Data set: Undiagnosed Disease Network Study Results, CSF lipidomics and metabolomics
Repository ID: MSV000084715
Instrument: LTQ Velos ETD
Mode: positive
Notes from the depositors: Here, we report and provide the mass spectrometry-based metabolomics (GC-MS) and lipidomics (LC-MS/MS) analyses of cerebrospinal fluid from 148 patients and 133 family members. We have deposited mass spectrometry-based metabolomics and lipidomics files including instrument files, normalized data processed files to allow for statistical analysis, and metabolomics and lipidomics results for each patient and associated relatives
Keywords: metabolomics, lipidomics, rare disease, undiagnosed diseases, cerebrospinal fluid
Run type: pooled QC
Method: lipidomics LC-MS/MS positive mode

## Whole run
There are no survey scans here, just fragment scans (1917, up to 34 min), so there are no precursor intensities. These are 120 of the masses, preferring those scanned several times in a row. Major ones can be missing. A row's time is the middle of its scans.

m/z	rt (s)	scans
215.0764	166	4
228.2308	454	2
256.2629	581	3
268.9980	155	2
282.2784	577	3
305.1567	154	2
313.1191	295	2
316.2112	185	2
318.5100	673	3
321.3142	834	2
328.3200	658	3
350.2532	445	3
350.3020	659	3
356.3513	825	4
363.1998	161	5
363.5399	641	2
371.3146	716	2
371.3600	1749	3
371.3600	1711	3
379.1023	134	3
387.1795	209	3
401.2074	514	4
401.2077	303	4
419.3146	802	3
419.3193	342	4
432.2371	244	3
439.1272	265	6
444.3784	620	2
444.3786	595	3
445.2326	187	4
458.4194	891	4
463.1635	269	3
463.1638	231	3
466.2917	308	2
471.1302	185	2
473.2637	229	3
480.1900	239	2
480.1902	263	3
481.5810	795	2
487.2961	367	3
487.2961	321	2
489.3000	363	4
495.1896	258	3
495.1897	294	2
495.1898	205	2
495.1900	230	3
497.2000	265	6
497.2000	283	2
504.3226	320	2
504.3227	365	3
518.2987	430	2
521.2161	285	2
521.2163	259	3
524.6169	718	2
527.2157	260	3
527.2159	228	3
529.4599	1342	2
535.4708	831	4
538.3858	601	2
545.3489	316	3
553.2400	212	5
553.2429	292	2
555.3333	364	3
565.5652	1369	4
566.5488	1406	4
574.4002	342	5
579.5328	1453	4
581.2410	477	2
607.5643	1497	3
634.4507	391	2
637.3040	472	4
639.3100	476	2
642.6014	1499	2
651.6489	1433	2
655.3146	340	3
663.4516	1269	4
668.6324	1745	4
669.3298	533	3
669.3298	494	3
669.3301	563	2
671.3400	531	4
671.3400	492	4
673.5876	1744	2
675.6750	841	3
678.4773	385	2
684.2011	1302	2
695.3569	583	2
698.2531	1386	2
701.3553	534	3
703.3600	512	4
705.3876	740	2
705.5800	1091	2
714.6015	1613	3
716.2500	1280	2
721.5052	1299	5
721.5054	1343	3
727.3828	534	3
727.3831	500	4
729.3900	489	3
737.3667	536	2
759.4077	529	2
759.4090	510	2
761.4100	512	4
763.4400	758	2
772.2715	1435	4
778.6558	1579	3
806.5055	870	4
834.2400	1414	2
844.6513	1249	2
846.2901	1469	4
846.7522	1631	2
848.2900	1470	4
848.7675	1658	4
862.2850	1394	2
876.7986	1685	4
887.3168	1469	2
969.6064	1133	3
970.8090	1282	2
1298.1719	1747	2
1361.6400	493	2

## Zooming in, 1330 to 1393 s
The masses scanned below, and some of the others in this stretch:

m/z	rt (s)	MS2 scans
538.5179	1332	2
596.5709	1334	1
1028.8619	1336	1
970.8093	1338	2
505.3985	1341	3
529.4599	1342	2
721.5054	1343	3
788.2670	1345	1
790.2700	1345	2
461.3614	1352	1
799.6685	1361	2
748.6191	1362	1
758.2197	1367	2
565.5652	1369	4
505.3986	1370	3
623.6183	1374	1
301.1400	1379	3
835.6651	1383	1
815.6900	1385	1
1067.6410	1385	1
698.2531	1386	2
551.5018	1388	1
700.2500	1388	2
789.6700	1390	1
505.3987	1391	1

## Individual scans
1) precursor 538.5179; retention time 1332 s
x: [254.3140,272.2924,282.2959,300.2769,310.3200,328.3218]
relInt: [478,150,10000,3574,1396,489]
Composition C34H68NO3+; not identified further. A better scan would help confirm this. Some main peaks are unassigned, so the spectrum may be mixed.

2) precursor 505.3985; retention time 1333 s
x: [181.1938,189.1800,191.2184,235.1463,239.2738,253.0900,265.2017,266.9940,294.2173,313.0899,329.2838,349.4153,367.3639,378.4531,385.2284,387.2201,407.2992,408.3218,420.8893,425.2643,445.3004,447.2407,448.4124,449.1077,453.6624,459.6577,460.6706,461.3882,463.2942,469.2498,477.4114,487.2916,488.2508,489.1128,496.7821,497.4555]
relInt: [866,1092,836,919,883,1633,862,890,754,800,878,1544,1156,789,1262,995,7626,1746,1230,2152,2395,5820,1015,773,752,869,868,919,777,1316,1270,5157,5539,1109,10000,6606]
Tentative composition C30H53N2O4+. A better scan would help confirm this.

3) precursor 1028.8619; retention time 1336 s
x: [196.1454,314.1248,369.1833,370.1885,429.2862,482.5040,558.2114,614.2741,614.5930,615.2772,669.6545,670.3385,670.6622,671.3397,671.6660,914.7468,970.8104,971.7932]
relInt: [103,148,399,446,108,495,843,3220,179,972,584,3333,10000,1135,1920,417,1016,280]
Tentative composition C67H114NO6+. A better scan would help confirm this.

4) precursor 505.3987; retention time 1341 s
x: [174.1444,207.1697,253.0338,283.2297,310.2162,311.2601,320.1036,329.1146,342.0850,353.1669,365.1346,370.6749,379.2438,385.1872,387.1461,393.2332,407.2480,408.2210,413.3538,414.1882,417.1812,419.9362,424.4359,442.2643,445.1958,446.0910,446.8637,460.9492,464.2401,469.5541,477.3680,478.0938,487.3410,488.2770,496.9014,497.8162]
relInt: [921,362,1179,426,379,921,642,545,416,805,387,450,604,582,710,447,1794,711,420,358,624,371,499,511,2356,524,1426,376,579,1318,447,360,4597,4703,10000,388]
Tentative composition C30H53N2O4+. A better scan would help confirm this. Some main peaks are unassigned, so the spectrum may be mixed.

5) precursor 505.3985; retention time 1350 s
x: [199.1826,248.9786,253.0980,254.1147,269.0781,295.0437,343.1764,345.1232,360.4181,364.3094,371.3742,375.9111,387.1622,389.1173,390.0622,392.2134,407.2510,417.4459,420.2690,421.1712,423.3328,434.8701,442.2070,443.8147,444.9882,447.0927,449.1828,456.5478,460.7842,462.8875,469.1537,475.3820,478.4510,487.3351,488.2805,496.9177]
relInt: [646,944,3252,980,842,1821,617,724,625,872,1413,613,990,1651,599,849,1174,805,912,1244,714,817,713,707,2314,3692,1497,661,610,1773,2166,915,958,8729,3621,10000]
Tentative composition C30H53N2O4+. A better scan would help confirm this. Some main peaks are unassigned, so the spectrum may be mixed.

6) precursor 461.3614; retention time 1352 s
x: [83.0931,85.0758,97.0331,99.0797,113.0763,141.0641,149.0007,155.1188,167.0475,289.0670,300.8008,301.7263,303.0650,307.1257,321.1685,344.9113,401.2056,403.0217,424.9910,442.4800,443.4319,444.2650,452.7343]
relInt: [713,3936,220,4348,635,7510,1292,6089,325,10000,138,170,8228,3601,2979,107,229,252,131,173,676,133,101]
Composition C29H49O4+; not identified further. A better scan would help confirm this. Some main peaks are unassigned, so the spectrum may be mixed.

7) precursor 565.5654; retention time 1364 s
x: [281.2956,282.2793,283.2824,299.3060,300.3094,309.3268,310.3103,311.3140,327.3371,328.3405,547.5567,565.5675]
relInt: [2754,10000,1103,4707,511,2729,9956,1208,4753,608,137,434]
Likely N-[2-(hexadecanoylamino)ethyl]octadecanamide, CCCCCCCCCCCCCCCCCC(=O)NCCNC(=O)CCCCCCCCCCCCCCC or a close isomer (C36H72N2O2, [M+H]+). Estimated probability 0.73.
Peak formulas, by exact mass:
  565.5675: C36H73N2O2+ (precursor)
  327.3371: C20H43N2O+
  310.3103: C20H40NO+
  309.3268: C20H41N2+
  299.3060: C18H39N2O+
  282.2793: C18H36NO+
  281.2956: C18H37N2+

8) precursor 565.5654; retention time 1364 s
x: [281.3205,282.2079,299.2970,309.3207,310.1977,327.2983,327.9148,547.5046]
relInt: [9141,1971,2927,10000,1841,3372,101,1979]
Composition C36H73N2O2+; not identified further. A better scan would help confirm this.

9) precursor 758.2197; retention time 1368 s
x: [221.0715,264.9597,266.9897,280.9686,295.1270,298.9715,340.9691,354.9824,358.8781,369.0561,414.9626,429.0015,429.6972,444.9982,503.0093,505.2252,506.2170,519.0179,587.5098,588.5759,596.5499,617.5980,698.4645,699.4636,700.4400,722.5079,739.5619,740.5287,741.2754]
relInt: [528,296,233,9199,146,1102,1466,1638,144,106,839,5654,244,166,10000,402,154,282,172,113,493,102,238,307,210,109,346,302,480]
Reads as siloxane background ion. A better scan would help confirm this. Estimated probability 0.93.

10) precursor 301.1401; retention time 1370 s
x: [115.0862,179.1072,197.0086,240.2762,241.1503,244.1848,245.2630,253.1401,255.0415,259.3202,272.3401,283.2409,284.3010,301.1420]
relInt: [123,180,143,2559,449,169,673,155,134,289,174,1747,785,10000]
Composition C16H22NaO4+; not identified further. Another ion of the same compound would help confirm this.

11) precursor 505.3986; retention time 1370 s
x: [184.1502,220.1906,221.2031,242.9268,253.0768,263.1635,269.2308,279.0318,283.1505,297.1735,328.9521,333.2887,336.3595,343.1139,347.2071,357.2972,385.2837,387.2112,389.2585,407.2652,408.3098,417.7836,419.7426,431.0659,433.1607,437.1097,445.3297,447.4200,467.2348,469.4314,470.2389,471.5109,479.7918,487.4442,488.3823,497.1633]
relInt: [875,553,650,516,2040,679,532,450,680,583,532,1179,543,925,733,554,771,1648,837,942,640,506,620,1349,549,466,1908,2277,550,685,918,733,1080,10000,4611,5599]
Tentative composition C30H53N2O4+. A better scan would help confirm this. Some main peaks are unassigned, so the spectrum may be mixed.

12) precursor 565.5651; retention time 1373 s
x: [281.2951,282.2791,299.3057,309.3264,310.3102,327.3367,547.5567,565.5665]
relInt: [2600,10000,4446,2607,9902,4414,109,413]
Likely N-[2-(hexadecanoylamino)ethyl]octadecanamide, CCCCCCCCCCCCCCCCCC(=O)NCCNC(=O)CCCCCCCCCCCCCCC or a close isomer (C36H72N2O2, [M+H]+). Estimated probability 0.73.
Peak formulas, by exact mass:
  565.5665: C36H73N2O2+ (precursor)
  327.3367: C20H43N2O+
  310.3102: C20H40NO+
  309.3264: C20H41N2+
  299.3057: C18H39N2O+
  282.2791: C18H36NO+
  281.2951: C18H37N2+

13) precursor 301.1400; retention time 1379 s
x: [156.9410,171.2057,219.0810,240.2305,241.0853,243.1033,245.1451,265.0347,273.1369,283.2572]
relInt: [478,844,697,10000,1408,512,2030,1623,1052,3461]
Tentative composition C16H22NaO4+. Another ion of the same compound would help confirm this.

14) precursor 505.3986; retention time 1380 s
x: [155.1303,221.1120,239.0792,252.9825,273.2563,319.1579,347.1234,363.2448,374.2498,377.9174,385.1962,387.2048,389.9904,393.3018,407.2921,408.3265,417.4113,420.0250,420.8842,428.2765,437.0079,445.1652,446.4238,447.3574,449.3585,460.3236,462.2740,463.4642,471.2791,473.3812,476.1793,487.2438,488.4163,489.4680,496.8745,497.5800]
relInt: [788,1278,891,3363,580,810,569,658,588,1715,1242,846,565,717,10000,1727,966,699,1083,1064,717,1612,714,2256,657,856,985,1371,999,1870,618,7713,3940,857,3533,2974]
Tentative composition C30H53N2O4+. A better scan would help confirm this.

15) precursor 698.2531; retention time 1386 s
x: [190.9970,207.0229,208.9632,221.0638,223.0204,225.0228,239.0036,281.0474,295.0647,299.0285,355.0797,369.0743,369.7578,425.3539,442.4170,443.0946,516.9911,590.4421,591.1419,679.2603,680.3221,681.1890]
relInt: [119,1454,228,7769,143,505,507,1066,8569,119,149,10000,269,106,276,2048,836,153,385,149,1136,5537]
Reads as siloxane background ion. A better scan would help confirm this. Estimated probability 0.93.

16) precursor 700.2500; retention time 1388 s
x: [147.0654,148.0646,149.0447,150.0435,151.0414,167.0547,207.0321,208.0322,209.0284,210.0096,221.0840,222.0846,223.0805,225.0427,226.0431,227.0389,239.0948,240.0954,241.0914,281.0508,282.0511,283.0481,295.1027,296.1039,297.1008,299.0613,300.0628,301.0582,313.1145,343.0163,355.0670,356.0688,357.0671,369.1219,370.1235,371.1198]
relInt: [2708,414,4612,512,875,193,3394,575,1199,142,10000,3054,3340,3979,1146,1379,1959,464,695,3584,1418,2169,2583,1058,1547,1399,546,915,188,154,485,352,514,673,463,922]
Low-mass fragments fit 149.0447 C5H9O5+, 147.0654 C6H11O4+.

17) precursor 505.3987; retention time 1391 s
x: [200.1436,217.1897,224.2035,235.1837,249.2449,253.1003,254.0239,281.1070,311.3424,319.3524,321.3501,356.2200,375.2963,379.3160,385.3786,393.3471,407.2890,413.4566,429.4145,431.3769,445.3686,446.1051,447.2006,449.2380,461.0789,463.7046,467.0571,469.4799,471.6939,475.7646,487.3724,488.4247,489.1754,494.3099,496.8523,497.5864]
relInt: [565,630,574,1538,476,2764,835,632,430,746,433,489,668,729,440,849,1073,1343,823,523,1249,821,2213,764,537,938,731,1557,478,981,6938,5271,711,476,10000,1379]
Tentative composition C30H53N2O4+. A better scan would help confirm this.

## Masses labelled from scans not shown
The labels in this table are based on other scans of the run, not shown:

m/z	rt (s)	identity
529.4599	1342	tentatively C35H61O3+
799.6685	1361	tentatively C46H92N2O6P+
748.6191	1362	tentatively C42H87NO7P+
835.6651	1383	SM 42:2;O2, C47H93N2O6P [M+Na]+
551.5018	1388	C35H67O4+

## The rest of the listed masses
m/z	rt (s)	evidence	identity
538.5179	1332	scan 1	probably C34H68NO3+ (the spectrum may be mixed)
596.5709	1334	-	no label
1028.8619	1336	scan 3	tentatively C67H114NO6+
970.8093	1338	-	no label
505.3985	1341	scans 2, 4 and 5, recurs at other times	tentatively C30H53N2O4+ (perhaps background, or a peak's tail)
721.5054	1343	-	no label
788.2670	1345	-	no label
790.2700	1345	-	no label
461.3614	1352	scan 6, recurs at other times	probably C29H49O4+ (the spectrum may be mixed) (perhaps background, or a peak's tail)
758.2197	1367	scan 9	probably a siloxane background ion
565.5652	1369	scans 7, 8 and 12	likely N-[2-(hexadecanoylamino)ethyl]octadecanamide or an isomer, C36H72N2O2 [M+H]+, usually a lab contaminant
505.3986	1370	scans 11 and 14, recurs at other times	tentatively C30H53N2O4+ (the spectrum may be mixed) (perhaps background, or a peak's tail)
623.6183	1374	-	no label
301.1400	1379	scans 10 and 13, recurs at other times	probably C16H22NaO4+ (perhaps background, or a peak's tail)
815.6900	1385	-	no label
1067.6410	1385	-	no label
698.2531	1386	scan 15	probably a siloxane background ion
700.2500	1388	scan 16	no label
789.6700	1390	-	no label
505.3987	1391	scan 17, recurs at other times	tentatively C30H53N2O4+ (perhaps background, or a peak's tail)